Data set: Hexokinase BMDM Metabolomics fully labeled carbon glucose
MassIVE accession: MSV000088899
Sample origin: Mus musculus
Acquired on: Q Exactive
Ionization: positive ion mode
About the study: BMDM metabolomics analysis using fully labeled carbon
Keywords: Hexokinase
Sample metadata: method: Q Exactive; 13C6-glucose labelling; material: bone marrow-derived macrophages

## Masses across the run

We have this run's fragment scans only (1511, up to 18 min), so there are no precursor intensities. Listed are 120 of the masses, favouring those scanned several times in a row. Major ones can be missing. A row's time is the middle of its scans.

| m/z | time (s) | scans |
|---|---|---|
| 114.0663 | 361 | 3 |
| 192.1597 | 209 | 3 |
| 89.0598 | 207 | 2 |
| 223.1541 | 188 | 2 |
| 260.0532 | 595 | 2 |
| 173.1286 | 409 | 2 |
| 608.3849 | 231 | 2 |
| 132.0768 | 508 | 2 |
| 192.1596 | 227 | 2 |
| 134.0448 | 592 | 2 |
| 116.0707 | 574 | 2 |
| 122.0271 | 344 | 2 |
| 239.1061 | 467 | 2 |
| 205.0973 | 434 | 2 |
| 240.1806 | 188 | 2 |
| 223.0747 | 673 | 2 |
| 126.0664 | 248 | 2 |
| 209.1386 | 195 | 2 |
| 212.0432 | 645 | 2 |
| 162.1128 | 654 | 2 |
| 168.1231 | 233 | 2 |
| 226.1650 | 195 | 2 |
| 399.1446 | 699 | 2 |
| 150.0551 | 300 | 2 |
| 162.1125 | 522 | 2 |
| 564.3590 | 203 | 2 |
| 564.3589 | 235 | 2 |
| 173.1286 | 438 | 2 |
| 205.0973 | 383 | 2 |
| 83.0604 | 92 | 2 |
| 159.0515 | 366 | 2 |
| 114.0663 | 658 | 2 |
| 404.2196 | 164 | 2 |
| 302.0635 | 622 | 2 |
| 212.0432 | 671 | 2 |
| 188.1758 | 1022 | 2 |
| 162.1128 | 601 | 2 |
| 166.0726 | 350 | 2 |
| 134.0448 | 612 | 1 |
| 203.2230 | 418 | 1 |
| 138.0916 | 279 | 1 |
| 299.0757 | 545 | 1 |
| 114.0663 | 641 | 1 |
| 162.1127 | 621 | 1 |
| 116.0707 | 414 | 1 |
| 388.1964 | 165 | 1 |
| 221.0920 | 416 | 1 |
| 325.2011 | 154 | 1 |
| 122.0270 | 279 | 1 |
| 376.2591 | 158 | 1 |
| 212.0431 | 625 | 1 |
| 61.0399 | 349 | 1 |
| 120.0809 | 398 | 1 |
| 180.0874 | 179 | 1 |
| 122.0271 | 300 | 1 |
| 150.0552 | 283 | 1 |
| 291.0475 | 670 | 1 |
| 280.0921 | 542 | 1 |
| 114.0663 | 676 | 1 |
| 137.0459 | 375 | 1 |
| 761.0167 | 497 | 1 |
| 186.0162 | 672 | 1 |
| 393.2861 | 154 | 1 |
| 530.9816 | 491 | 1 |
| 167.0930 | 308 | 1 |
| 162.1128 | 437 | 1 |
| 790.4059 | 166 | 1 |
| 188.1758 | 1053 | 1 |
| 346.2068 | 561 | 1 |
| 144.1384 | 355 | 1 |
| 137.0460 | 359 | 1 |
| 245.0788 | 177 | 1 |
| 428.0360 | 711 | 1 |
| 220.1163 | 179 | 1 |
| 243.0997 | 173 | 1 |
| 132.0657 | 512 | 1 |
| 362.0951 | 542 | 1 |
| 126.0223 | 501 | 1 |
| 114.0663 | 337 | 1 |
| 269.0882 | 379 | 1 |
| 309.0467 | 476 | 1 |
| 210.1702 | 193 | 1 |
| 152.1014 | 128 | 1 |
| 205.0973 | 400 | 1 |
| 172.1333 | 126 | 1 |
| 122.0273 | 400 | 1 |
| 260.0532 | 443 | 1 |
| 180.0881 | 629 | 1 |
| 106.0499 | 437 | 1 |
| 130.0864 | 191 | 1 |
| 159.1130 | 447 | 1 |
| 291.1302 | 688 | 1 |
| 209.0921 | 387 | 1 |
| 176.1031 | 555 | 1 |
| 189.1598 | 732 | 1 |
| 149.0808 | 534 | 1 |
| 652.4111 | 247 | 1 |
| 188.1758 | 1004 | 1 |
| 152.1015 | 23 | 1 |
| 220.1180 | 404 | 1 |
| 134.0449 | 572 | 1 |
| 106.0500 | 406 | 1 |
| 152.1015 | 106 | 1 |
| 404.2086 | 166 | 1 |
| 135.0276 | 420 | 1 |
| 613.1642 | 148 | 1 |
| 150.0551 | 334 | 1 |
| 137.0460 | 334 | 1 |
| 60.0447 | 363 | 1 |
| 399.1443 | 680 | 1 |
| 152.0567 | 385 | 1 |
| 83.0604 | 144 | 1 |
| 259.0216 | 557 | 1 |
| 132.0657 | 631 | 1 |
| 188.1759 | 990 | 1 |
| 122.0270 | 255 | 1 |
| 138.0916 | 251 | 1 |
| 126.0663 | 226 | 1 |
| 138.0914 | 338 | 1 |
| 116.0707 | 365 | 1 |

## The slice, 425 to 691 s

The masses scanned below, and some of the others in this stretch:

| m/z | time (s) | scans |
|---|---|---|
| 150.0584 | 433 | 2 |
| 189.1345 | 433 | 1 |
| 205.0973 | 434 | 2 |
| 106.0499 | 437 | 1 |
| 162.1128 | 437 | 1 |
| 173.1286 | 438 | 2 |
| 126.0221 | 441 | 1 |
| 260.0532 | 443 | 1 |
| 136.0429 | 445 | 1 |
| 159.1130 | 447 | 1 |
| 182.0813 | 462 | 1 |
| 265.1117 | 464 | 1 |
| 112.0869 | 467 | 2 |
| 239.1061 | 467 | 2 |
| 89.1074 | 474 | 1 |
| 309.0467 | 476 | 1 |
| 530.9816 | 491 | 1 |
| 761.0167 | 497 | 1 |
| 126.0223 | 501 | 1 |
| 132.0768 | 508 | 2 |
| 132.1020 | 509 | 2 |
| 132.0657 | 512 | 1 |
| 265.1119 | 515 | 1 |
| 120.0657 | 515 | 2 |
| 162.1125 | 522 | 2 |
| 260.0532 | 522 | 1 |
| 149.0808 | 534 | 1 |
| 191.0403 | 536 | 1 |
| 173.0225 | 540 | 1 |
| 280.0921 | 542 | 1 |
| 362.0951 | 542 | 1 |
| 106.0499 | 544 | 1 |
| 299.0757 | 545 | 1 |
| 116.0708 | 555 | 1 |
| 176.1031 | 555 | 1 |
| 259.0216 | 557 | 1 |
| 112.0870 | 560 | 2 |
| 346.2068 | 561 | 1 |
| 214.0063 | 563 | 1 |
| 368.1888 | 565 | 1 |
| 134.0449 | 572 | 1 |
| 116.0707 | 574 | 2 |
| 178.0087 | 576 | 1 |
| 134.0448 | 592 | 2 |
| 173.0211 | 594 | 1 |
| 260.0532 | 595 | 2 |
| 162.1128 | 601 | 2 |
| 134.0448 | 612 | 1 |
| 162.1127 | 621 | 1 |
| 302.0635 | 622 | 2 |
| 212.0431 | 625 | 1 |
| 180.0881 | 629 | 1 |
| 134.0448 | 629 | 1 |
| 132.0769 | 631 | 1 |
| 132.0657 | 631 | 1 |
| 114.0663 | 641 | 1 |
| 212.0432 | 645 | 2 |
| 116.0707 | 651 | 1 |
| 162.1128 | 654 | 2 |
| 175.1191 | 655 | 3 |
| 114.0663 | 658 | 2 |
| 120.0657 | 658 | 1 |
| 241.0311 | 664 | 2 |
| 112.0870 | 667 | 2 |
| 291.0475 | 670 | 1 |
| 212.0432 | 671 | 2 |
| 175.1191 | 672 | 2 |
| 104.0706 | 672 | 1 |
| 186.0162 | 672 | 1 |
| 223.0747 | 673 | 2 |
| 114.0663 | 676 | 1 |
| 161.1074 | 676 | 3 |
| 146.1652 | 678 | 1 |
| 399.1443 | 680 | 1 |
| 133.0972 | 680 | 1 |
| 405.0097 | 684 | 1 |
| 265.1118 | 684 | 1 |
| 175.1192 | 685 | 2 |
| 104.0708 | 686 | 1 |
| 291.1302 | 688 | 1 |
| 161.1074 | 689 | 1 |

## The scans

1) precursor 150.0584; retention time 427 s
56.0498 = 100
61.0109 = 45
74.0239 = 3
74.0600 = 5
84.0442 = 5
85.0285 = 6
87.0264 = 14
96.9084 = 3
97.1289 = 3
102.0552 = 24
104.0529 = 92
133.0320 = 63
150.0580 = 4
C5H11NO2S, seen as [M+H]+. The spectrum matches Methionine, CSCCC(N)C(=O)O (MSI level 2).
Peak assignments: 56.0498 = C3H6N+ loss of C2H6O2S; 61.0109 = C2H5S+ loss of C3H7NO2; 74.0239 = C2H4NO2+ loss of C3H8S; 74.0600 = C3H8NO+ loss of C2H4OS; 84.0442 = C4H6NO+; 85.0285 = C4H5O2+; 87.0264 = C4H7S+ loss of CH5NO2; 102.0552 = C4H8NO2+ loss of CH4S; 104.0529 = C4H10NS+ loss of CH2O2; 133.0320 = C5H9O2S+ loss of NH3; 150.0580 = C5H12NO2S+ (precursor)

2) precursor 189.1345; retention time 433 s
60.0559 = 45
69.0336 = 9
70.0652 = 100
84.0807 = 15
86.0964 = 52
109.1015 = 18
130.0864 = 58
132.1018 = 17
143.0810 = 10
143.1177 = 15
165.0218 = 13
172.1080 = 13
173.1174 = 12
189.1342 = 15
Likely formula C7H16N4O2 ([M+H]+, ion C7H17N4O2+). (p = 0.82). Likely class: Carboxylic acids and derivatives.
Peak assignments: 69.0336 = C4H5O+; 70.0652 = C4H8N+; 84.0807 = C5H10N+; 86.0964 = C5H12N+; 130.0864 = C6H12NO2+ loss of CH5N3; 132.1018 = C6H14NO2+ loss of CH3N3; 143.0810 = C6H11N2O2+ loss of CH6N2; 172.1080 = C7H14N3O2+ loss of NH3; 189.1342 = C7H17N4O2+ (precursor)

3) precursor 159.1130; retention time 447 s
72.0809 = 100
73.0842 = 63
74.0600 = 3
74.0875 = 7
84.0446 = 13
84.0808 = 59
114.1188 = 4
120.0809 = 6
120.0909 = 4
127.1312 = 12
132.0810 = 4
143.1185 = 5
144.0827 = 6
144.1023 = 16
The ion is C7H15N2O2+. (p = 0.99). Likely class: Carboxylic acids and derivatives.
Peak assignments: 72.0809 = C4H10N+ loss of C3H5NO2; 84.0446 = C4H6NO+ loss of C3H9NO; 84.0808 = C5H10N+ loss of C2H5NO2

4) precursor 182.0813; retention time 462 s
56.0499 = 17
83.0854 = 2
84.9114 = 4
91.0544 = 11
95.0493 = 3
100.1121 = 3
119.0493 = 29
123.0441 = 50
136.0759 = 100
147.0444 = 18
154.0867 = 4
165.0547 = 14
Level 2: Tyrosine | C9H11NO3 | [M+H]+ | NC(Cc1ccc(O)cc1)C(=O)O. Class: Organic acids and derivatives / Carboxylic acids and derivatives.
Peak assignments: 91.0544 = C7H7+ loss of C2H5NO3; 95.0493 = C6H7O+ loss of C3H5NO2; 119.0493 = C8H7O+ loss of CH5NO2; 123.0441 = C7H7O2+ loss of C2H5NO; 136.0759 = C8H10NO+ loss of CH2O2; 147.0444 = C9H7O2+ loss of H2O + NH3; 165.0547 = C9H9O3+ loss of NH3

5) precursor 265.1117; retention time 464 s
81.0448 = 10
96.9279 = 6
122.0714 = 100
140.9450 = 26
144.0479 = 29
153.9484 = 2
The ion is C12H17N4OS+. (p = 1.00). Likely class: Diazines.
Peak assignments: 81.0448 = C4H5N2+; 122.0714 = C6H8N3+; 144.0479 = C6H10NOS+

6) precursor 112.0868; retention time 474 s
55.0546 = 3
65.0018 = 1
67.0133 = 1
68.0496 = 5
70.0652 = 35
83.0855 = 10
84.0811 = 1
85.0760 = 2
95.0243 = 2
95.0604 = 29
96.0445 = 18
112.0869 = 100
Likely formula C5H9N3 ([M+H]+, ion C5H10N3+). (p = 0.97).
Possible structures for C5H9N3 [M+H]+ (probability): 2,5-dihydropyrrole-1-carboximidamide, N=C(N)N1CC=CC1, p=0.23; 5-imino-3,4-dihydro-2H-pyridin-6-amine, N=C1CCCN=C1N, p=0.13; 6-methyl-4,5-dihydropyrimidin-2-amine, CC1=NC(N)=NCC1, p=0.07; other, p=0.57
Peak assignments: 55.0546 = C4H7+ loss of CH3N3; 68.0496 = C4H6N+ loss of CH4N2; 70.0652 = C4H8N+ loss of CH2N2; 85.0760 = C4H9N2+ loss of HCN; 95.0604 = C5H7N2+ loss of NH3; 112.0869 = C5H10N3+ (precursor)

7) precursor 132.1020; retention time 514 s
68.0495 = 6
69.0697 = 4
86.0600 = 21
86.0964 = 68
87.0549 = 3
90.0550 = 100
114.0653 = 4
Likely formula C6H13NO2 ([M+H]+, ion C6H14NO2+). (p = 0.95). Likely class: Carboxylic acids and derivatives.
Possible structures for C6H13NO2 [M+H]+ (probability): Leucine, CC(C)CC(N)C(=O)O, p=0.27; Isoleucine, CCC(C)C(N)C(=O)O, p=0.06; other, p=0.67
Peak assignments: 68.0495 = C4H6N+; 69.0697 = C5H9+ loss of CH5NO2; 86.0600 = C4H8NO+ loss of C2H6O; 86.0964 = C5H12N+ loss of CH2O2; 90.0550 = C3H8NO2+ loss of C3H6

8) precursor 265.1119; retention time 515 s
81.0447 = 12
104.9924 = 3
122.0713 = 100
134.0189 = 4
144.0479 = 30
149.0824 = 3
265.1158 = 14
The ion is C12H17N4OS+. (p = 1.00).
Peak assignments: 81.0447 = C4H5N2+; 122.0713 = C6H8N3+; 144.0479 = C6H10NOS+

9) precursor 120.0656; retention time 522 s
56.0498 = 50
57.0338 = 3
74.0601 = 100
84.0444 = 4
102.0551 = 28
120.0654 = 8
Likely formula C4H9NO3 ([M+H]+, ion C4H10NO3+). (p = 1.00).
Peak assignments: 56.0498 = C3H6N+ loss of CH2O2 + H2O; 74.0601 = C3H8NO+ loss of CH2O2; 102.0551 = C4H8NO2+ loss of H2O; 120.0654 = C4H10NO3+ (precursor)

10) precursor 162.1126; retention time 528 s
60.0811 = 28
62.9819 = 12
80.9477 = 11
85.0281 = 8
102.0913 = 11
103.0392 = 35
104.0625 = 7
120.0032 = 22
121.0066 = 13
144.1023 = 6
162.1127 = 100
The ion is C7H16NO3+. (p = 1.00).
Peak assignments: 60.0811 = C3H10N+; 85.0281 = C4H5O2+; 102.0913 = C5H12NO+ loss of C2H4O2; 103.0392 = C4H7O3+ loss of C3H9N; 144.1023 = C7H14NO2+ loss of H2O; 162.1127 = C7H16NO3+ (precursor)

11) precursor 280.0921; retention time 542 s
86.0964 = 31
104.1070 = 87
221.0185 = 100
[M+Na]+, C8H20NO6P, C[N+](C)(C)CCOP(=O)([O-])OCC(O)CO, Glycero-3-phosphocholine [level 2]. Belongs to Lipids and lipid-like molecules / Glycerophospholipids.
Peak assignments: 86.0964 = C5H12N+; 104.1070 = C5H14NO+ choline; 221.0185 = C5H11NaO6P+ from *CCOP(=O)([O-])OCC(O)CO

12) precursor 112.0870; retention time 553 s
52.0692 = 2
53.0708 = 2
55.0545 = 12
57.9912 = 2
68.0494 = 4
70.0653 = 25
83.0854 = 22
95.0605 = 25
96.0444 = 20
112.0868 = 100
Likely formula C5H9N3 ([M+H]+, ion C5H10N3+). (p = 0.97).
Possible structures for C5H9N3 [M+H]+ (probability): 2,5-dihydropyrrole-1-carboximidamide, N=C(N)N1CC=CC1, p=0.23; 5-imino-3,4-dihydro-2H-pyridin-6-amine, N=C1CCCN=C1N, p=0.13; 6-methyl-4,5-dihydropyrimidin-2-amine, CC1=NC(N)=NCC1, p=0.07; other, p=0.57
Peak assignments: 55.0545 = C4H7+ loss of CH3N3; 68.0494 = C4H6N+ loss of CH4N2; 70.0653 = C4H8N+ loss of CH2N2; 95.0605 = C5H7N2+ loss of NH3; 112.0868 = C5H10N3+ (precursor)

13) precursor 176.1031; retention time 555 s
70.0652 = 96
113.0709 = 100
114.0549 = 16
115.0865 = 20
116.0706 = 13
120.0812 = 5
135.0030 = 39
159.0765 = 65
Neutral formula C6H13N3O3 ([M+H]+); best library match Citrulline, SMILES NC(=O)NCCCC(N)C(=O)O.
Peak assignments: 70.0652 = C4H8N+; 113.0709 = C5H9N2O+ loss of CH5NO2; 114.0549 = C5H8NO2+ loss of CH6N2O; 115.0865 = C5H11N2O+ loss of CH3NO2; 116.0706 = C5H10NO2+ from *CCCC(N)C(=O)O; 159.0765 = C6H11N2O3+ loss of NH3

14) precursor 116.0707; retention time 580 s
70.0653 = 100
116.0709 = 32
Likely formula C5H9NO2 ([M+H]+, ion C5H10NO2+). (p = 0.95). Likely class: Carboxylic acids and derivatives.
Possible structures for C5H9NO2 [M+H]+ (probability): Proline, O=C(O)C1CCCN1, p=0.41; Allylglycine, C=CCC(N)C(=O)O, p=0.03; other, p=0.56
Peak assignments: 70.0653 = C4H8N+ loss of CH2O2; 116.0709 = C5H10NO2+ (precursor)

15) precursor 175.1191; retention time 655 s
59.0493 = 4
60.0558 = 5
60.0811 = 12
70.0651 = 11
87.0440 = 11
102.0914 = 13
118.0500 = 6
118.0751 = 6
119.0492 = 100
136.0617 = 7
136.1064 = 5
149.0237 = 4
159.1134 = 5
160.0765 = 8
The ion is C6H15N4O2+. A better scan would help confirm this. Much of the strong signal is not assigned to this ion.

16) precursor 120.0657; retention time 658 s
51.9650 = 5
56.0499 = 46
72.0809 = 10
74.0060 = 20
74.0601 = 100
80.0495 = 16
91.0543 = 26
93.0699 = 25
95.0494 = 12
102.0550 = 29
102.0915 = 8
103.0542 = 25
Tentatively threonine, CC(O)C(N)C(=O)O or a related isomer (C4H9NO3, [M+H]+). (p = 0.52). Likely class: Carboxylic acids and derivatives.
Possible structures for C4H9NO3 [M+H]+ (probability): threonine, CC(O)C(N)C(=O)O, p=0.37; Homoserine, NC(CCO)C(=O)O, p=0.05; other, p=0.58
Peak assignments: 56.0499 = C3H6N+ loss of CH2O2 + H2O; 74.0601 = C3H8NO+ loss of CH2O2; 102.0550 = C4H8NO2+ loss of H2O

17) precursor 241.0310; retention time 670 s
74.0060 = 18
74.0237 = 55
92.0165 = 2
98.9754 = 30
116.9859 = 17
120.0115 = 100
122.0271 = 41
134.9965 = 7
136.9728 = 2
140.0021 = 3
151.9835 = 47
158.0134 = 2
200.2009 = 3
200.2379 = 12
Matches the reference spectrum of Cystine. Formula C6H12N2O4S2, ion [M+H]+, structure NC(CSSCC(N)C(=O)O)C(=O)O. Isomers are not excluded.
Peak assignments: 74.0060 = C2H4NS+; 74.0237 = C2H4NO2+; 92.0165 = C2H6NOS+; 120.0115 = C3H6NO2S+; 122.0271 = C3H8NO2S+; 136.9728 = C3H5O2S2+; 151.9835 = C3H6NO2S2+ loss of C3H7NO2

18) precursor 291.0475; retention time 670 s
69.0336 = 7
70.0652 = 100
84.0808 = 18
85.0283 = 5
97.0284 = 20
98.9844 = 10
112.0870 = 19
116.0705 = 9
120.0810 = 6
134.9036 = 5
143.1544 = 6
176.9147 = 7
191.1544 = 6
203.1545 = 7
By mass alone: 116.0705 C5H10NO2+, 112.0870 C5H10N3+, 97.0284 C5H5O2+, 85.0283 C4H5O2+, 84.0808 C5H10N+, 70.0652 C4H8N+, 69.0336 C4H5O+. Commonly read as 84.0808 (lysine or pipecolate immonium), 70.0652 (proline immonium), though other structures fit.

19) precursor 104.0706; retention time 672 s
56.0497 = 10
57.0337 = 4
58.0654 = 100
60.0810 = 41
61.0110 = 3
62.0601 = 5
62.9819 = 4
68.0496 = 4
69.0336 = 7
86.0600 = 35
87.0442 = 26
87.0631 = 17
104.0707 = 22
Likely formula C4H9NO2 ([M+H]+, ion C4H10NO2+). (p = 0.90).
Peak assignments: 56.0497 = C3H6N+ loss of CH4O2; 58.0654 = C3H8N+ loss of CH2O2; 60.0810 = C3H10N+ loss of CO2; 62.0601 = C2H8NO+ loss of C2H2O; 68.0496 = C4H6N+ loss of 2 H2O; 69.0336 = C4H5O+ loss of H2O + NH3; 86.0600 = C4H8NO+ loss of H2O; 87.0442 = C4H7O2+ loss of NH3; 104.0707 = C4H10NO2+ (precursor)

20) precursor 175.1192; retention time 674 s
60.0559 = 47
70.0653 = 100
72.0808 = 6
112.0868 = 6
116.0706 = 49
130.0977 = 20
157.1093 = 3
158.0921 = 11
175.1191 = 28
Arginine, C6H14N4O2, [M+H]+, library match (level 2). SMILES N=C(N)NCCCC(N)C(=O)O. Compound class: Carboxylic acids and derivatives.
Peak assignments: 70.0653 = C4H8N+; 72.0808 = C4H10N+; 112.0868 = C5H10N3+ loss of CH5NO2; 116.0706 = C5H10NO2+ from *CCCC(N)C(=O)O; 130.0977 = C5H12N3O+ loss of CH3NO; 158.0921 = C6H12N3O2+ loss of NH3; 175.1191 = C6H15N4O2+ (precursor)

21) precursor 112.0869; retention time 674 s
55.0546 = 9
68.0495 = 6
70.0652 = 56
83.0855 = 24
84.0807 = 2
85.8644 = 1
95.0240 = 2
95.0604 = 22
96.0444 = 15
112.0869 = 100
Likely formula C5H9N3 ([M+H]+, ion C5H10N3+). (p = 0.97).
Possible structures for C5H9N3 [M+H]+ (probability): 2,5-dihydropyrrole-1-carboximidamide, N=C(N)N1CC=CC1, p=0.23; 5-imino-3,4-dihydro-2H-pyridin-6-amine, N=C1CCCN=C1N, p=0.13; 6-methyl-4,5-dihydropyrimidin-2-amine, CC1=NC(N)=NCC1, p=0.07; other, p=0.57
Peak assignments: 55.0546 = C4H7+ loss of CH3N3; 68.0495 = C4H6N+ loss of CH4N2; 70.0652 = C4H8N+ loss of CH2N2; 95.0604 = C5H7N2+ loss of NH3; 112.0869 = C5H10N3+ (precursor)

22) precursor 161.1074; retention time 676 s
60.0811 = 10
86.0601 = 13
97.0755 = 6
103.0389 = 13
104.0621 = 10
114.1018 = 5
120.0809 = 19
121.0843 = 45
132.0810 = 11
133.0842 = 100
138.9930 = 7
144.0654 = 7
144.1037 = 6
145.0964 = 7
The ion is C10H13N2+. A better scan would help confirm this. Much of the strong signal is not assigned to this ion.

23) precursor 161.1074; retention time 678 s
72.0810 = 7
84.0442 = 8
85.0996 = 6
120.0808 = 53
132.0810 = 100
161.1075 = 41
The ion is C10H13N2+. (p = 0.98).
Peak assignments: 72.0810 = C4H10N+ loss of C6H3N; 120.0808 = C8H10N+ loss of C2H3N; 132.0810 = C9H10N+ loss of CH3N; 161.1075 = C10H13N2+ (precursor)

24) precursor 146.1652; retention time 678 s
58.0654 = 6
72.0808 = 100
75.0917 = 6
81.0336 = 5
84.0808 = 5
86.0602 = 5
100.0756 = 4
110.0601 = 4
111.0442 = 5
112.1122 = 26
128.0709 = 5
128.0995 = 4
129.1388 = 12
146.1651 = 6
[M+H]+ of C7H19N3: spermidine, NCCCCNCCCN, or an isomer much like it. (p = 0.92). Likely class: Organonitrogen compounds.
Possible structures for C7H19N3 [M+H]+ (probability): spermidine, NCCCCNCCCN, p=0.46; other, p=0.54
Peak assignments: 58.0654 = C3H8N+ loss of C4H12N2; 72.0808 = C4H10N+ loss of C3H10N2; 75.0917 = C3H11N2+ loss of C4H9N; 129.1388 = C7H17N2+ loss of NH3; 146.1651 = C7H20N3+ (precursor)

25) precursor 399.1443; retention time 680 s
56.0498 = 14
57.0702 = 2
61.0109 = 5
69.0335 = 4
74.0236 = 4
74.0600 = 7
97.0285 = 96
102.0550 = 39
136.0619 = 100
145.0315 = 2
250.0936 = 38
C15H22N6O5S, seen as [M+H]+. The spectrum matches S-adenosyl-L-methionine, C[S+](CCC(N)C(=O)[O-])CC1OC(n2cnc3c(N)ncnc32)C(O)C1O (MSI level 2).
Peak assignments: 56.0498 = C3H6N+; 61.0109 = C2H5S+; 69.0335 = C4H5O+; 74.0236 = C2H4NO2+; 74.0600 = C3H8NO+; 97.0285 = C5H5O2+; 102.0550 = C4H8NO2+; 136.0619 = C5H6N5+ protonated adenine; 145.0315 = C6H9O2S+; 250.0936 = C10H12N5O3+ from *CC1OC(n2cnc3c(N)ncnc32)C(O)C1O

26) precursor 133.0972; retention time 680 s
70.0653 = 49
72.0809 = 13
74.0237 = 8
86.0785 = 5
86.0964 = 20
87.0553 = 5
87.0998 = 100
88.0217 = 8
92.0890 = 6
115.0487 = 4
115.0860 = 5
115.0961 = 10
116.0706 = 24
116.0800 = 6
Likely formula C5H12N2O2 ([M+H]+, ion C5H13N2O2+).

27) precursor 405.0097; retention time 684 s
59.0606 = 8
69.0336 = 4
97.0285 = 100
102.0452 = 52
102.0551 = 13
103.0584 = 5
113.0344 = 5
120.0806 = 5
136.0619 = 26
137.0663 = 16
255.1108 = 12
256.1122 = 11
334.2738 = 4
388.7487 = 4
[M+H]+ of C9H14N2O12P2; probably Uridine 5'-diphosphate, O=c1ccn(C2OC(COP(=O)(O)OP(=O)(O)O)C(O)C2O)c(=O)[nH]1 or a near isomer.

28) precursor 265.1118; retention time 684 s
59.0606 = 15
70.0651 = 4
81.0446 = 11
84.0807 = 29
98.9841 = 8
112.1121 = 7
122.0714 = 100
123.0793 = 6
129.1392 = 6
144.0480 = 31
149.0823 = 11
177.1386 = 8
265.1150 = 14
The ion is C12H17N4OS+. (p = 1.00). Likely class: Diazines.
Peak assignments: 59.0606 = C2H7N2+; 70.0651 = C4H8N+; 81.0446 = C4H5N2+; 84.0807 = C5H10N+; 112.1121 = C7H14N+; 122.0714 = C6H8N3+; 144.0480 = C6H10NOS+; 149.0823 = C7H9N4+; 177.1386 = C11H17N2+ loss of CN2OS; 265.1150 = C12H17N4OS+ (precursor)

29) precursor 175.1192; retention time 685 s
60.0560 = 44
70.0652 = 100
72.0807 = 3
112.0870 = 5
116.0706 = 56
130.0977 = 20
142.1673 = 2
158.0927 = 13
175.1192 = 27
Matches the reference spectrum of Arginine. Formula C6H14N4O2, ion [M+H]+, structure N=C(N)NCCCC(N)C(=O)O. Compound class: Organic acids and derivatives > Carboxylic acids and derivatives.
Peak assignments: 70.0652 = C4H8N+; 72.0807 = C4H10N+; 112.0870 = C5H10N3+ loss of CH5NO2; 116.0706 = C5H10NO2+ from *CCCC(N)C(=O)O; 130.0977 = C5H12N3O+ loss of CH3NO; 158.0927 = C6H12N3O2+ loss of NH3; 175.1192 = C6H15N4O2+ (precursor)

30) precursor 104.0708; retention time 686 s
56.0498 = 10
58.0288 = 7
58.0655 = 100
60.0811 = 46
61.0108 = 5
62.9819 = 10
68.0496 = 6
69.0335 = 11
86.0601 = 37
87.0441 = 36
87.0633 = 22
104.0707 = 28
Likely formula C4H9NO2 ([M+H]+, ion C4H10NO2+). (p = 0.89).
Peak assignments: 56.0498 = C3H6N+ loss of CH4O2; 58.0288 = C2H4NO+ loss of C2H6O; 58.0655 = C3H8N+ loss of CH2O2; 60.0811 = C3H10N+ loss of CO2; 68.0496 = C4H6N+ loss of 2 H2O; 69.0335 = C4H5O+ loss of H2O + NH3; 86.0601 = C4H8NO+ loss of H2O; 87.0441 = C4H7O2+ loss of NH3; 104.0707 = C4H10NO2+ (precursor)

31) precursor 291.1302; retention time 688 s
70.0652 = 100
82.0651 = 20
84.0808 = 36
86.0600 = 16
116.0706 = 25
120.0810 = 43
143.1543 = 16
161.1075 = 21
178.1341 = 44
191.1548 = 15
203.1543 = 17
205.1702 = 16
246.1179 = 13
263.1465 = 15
Likely Argininosuccinic acid, N=C(NCCCC(N)C(=O)O)NC(CC(=O)O)C(=O)O (C10H18N4O6, [M+H]+). (p = 0.90). Likely class: Carboxylic acids and derivatives. A better scan would help confirm this.
Possible structures for C10H18N4O6 [M+H]+ (probability): Argininosuccinic acid, N=C(NCCCC(N)C(=O)O)NC(CC(=O)O)C(=O)O, p=0.90; other, p=0.10
Peak assignments: 70.0652 = C4H8N+; 82.0651 = C5H8N+; 84.0808 = C5H10N+; 86.0600 = C4H8NO+; 116.0706 = C5H10NO2+ from *CCCC(N)C(=O)O; 120.0810 = C8H10N+; 143.1543 = C8H19N2+

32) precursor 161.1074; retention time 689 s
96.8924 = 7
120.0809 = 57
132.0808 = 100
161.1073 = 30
The ion is C10H13N2+. (p = 0.98).
Peak assignments: 120.0809 = C8H10N+ loss of C2H3N; 132.0808 = C9H10N+ loss of CH3N; 161.1073 = C10H13N2+ (precursor)

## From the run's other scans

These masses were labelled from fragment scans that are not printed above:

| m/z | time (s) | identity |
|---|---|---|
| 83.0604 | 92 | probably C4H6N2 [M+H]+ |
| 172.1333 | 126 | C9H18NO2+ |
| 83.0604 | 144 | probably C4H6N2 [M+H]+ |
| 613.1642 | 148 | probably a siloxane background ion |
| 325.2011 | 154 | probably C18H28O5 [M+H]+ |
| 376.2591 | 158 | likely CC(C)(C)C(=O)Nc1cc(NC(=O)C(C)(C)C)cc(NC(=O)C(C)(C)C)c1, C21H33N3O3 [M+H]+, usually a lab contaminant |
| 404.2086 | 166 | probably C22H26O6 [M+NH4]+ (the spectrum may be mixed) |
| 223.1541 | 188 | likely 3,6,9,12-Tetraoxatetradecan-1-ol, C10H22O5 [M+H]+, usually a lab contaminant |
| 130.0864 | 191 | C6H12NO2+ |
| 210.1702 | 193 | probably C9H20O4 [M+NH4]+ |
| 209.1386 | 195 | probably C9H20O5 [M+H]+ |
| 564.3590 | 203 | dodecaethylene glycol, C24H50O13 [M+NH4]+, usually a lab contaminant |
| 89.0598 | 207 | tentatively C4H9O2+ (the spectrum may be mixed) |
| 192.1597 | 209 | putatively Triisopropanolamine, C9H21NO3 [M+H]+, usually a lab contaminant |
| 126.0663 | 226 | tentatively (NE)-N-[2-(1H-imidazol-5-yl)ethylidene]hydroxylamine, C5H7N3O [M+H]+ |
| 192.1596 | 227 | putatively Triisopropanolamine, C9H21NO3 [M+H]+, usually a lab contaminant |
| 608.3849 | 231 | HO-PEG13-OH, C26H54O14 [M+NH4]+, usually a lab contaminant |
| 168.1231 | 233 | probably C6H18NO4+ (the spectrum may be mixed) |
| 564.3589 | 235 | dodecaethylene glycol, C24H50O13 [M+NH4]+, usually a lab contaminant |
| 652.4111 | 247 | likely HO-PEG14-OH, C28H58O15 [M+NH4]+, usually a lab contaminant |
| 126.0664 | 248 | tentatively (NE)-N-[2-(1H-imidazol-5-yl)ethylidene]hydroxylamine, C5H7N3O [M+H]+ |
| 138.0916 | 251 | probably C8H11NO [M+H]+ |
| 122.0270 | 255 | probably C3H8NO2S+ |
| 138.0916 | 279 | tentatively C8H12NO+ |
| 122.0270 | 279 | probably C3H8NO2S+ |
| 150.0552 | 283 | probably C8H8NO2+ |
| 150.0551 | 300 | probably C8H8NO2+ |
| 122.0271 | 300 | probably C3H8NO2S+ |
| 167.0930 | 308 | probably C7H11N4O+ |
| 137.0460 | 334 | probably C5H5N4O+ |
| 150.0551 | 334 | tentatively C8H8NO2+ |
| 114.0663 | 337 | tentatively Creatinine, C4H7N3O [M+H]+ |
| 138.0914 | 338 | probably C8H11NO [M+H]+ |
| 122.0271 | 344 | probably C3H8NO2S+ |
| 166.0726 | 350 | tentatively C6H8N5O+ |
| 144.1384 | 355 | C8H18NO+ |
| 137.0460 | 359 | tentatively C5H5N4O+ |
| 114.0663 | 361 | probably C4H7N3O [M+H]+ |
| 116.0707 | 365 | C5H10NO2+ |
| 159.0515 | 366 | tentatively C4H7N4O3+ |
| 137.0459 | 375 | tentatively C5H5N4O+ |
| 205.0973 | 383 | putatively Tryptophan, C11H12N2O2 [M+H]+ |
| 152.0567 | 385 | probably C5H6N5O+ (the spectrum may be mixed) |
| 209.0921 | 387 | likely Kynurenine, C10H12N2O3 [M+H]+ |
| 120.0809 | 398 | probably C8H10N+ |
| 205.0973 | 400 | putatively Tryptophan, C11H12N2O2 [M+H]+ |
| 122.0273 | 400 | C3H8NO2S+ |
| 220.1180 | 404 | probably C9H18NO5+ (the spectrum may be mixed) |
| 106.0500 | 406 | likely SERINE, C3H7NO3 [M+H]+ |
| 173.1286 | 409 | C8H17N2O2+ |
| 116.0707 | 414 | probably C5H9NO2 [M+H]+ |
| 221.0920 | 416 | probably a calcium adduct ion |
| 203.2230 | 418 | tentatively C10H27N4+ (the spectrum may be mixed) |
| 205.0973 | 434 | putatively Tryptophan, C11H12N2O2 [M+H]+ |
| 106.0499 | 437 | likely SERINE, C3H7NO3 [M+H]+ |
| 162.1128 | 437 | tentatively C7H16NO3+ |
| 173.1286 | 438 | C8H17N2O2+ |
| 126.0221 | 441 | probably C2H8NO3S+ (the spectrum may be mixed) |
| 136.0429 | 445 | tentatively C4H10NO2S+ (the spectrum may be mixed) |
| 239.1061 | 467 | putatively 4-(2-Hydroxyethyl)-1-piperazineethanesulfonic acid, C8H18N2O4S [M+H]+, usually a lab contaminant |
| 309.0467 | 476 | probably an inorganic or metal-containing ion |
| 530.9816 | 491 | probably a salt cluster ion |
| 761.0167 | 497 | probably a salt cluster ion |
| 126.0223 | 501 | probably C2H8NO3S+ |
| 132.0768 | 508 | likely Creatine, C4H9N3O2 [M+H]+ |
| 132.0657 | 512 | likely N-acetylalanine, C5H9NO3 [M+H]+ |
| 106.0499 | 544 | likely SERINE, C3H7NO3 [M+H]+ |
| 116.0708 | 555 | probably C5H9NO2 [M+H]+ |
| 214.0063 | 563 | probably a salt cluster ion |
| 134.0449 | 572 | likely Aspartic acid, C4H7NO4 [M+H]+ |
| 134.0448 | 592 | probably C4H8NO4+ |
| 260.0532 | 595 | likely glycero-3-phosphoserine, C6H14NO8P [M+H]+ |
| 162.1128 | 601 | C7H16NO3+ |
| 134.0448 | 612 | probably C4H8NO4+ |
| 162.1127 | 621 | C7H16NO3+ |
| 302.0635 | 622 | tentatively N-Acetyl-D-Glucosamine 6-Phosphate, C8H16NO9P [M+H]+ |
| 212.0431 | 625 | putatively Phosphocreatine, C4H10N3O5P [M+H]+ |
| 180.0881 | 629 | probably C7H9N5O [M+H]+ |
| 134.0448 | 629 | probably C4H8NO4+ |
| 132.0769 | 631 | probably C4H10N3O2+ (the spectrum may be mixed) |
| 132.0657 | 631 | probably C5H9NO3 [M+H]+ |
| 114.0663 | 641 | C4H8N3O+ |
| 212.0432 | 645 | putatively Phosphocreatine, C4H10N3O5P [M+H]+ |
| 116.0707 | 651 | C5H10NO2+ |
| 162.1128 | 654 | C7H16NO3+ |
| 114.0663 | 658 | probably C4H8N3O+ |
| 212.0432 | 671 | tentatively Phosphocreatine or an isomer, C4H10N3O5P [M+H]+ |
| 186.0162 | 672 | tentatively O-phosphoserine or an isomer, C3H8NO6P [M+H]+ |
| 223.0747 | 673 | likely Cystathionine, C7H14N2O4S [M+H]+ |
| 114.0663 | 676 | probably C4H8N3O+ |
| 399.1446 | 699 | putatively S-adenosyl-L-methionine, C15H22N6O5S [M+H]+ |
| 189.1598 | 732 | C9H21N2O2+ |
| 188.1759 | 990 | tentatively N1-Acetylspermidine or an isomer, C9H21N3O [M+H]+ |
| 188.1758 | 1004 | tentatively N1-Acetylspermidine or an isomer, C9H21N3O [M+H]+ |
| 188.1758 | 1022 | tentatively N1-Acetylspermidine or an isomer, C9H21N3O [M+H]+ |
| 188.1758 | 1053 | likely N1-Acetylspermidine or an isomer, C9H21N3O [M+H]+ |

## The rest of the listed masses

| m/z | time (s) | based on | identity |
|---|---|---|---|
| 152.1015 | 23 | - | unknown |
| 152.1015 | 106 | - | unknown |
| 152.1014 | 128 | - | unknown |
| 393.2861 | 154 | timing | probably [M+NH4]+ of the molecule that gives 376.2591 (C21H33N3O3), usually a lab contaminant |
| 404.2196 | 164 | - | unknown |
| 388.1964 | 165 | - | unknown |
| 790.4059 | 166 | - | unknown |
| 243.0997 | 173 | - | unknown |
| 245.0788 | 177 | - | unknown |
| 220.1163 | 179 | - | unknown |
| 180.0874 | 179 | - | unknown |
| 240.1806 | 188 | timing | probably [M+NH4]+ of the molecule that gives 223.1541 (likely 3,6,9,12-Tetraoxatetradecan-1-ol), usually a lab contaminant |
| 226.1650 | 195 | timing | probably [M+NH4]+ of the molecule that gives 209.1386 (C9H20O5) |
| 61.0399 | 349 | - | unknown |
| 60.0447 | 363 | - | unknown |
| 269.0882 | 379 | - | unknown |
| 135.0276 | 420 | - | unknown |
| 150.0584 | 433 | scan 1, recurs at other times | putatively Methionine, C5H11NO2S [M+H]+ (perhaps background, or a peak's tail) |
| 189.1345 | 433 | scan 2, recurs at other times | probably C7H16N4O2 [M+H]+ (perhaps background, or a peak's tail) |
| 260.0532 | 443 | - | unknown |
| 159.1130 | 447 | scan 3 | C7H15N2O2+ |
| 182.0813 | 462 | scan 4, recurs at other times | putatively Tyrosine, C9H11NO3 [M+H]+ (perhaps background, or a peak's tail) |
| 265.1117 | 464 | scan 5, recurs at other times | C12H17N4OS+ (perhaps background, or a peak's tail) |
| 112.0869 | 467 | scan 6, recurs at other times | probably C5H9N3 [M+H]+ (perhaps background, or a peak's tail) |
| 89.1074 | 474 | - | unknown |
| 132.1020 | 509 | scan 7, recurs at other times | probably C6H13NO2 [M+H]+ (perhaps background, or a peak's tail) |
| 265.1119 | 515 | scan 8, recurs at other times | C12H17N4OS+ (perhaps background, or a peak's tail) |
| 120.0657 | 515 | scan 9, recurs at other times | probably C4H9NO3 [M+H]+ (perhaps background, or a peak's tail) |
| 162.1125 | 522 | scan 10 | C7H16NO3+ |
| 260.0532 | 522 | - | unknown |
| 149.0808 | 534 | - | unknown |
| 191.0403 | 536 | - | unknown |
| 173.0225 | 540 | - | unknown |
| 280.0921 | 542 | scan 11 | putatively Glycero-3-phosphocholine, C8H20NO6P [M+Na]+ |
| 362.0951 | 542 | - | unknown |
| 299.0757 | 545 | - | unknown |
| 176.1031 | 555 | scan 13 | putatively Citrulline, C6H13N3O3 [M+H]+ |
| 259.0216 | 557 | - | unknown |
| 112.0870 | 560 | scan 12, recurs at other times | probably C5H9N3 [M+H]+ (perhaps background, or a peak's tail) |
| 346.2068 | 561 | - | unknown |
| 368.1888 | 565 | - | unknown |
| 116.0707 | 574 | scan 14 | probably C5H9NO2 [M+H]+ |
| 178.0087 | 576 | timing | probably [M+2Na-H]+ of the molecule that gives 134.0449 (likely Aspartic acid) |
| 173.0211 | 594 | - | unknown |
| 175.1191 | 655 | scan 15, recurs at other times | probably C6H15N4O2+ (the spectrum may be mixed) (perhaps background, or a peak's tail) |
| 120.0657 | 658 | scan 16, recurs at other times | tentatively threonine or an isomer, C4H9NO3 [M+H]+ (perhaps background, or a peak's tail) |
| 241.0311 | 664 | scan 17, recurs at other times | putatively Cystine, C6H12N2O4S2 [M+H]+ (perhaps background, or a peak's tail) |
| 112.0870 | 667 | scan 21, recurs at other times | probably C5H9N3 [M+H]+ (perhaps background, or a peak's tail) |
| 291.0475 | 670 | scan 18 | unknown |
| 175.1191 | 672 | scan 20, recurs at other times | putatively Arginine, C6H14N4O2 [M+H]+ (perhaps background, or a peak's tail) |
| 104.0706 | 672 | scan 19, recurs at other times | probably C4H9NO2 [M+H]+ (perhaps background, or a peak's tail) |
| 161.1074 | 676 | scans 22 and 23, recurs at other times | probably C10H13N2+ (the spectrum may be mixed) (perhaps background, or a peak's tail) |
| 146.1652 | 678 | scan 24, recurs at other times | spermidine or an isomer, C7H19N3 [M+H]+ (perhaps background, or a peak's tail) |
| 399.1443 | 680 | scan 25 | putatively S-adenosyl-L-methionine, C15H22N6O5S [M+H]+ |
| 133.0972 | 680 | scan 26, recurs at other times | probably C5H12N2O2 [M+H]+ (perhaps background, or a peak's tail) |
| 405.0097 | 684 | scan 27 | likely Uridine 5'-diphosphate or an isomer, C9H14N2O12P2 [M+H]+ |
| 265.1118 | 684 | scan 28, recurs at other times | C12H17N4OS+ (perhaps background, or a peak's tail) |
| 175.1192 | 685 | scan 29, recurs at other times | putatively Arginine, C6H14N4O2 [M+H]+ (perhaps background, or a peak's tail) |
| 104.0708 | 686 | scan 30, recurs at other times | probably C4H9NO2 [M+H]+ (perhaps background, or a peak's tail) |
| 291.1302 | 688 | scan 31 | likely Argininosuccinic acid, C10H18N4O6 [M+H]+ |
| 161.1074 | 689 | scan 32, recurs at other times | C10H13N2+ (perhaps background, or a peak's tail) |
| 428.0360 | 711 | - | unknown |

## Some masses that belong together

- At 158 s, 2 masses probably come from one molecule, likely CC(C)(C)C(=O)Nc1cc(NC(=O)C(C)(C)C)cc(NC(=O)C(C)(C)C)c1 (C21H33N3O3), usually a lab contaminant: 376.2591 [M+H]+ and 393.2861 [M+NH4]+.
- At 188 s, 2 masses probably come from one molecule, likely 3,6,9,12-Tetraoxatetradecan-1-ol (C10H22O5), usually a lab contaminant: 223.1541 [M+H]+ and 240.1806 [M+NH4]+.
- At 195 s, 2 masses probably come from one molecule, C9H20O5: 209.1386 [M+H]+ and 226.1650 [M+NH4]+.
- At 572 s, 2 masses probably come from one molecule, likely Aspartic acid (C4H7NO4): 134.0449 [M+H]+ and 178.0087 [M+2Na-H]+.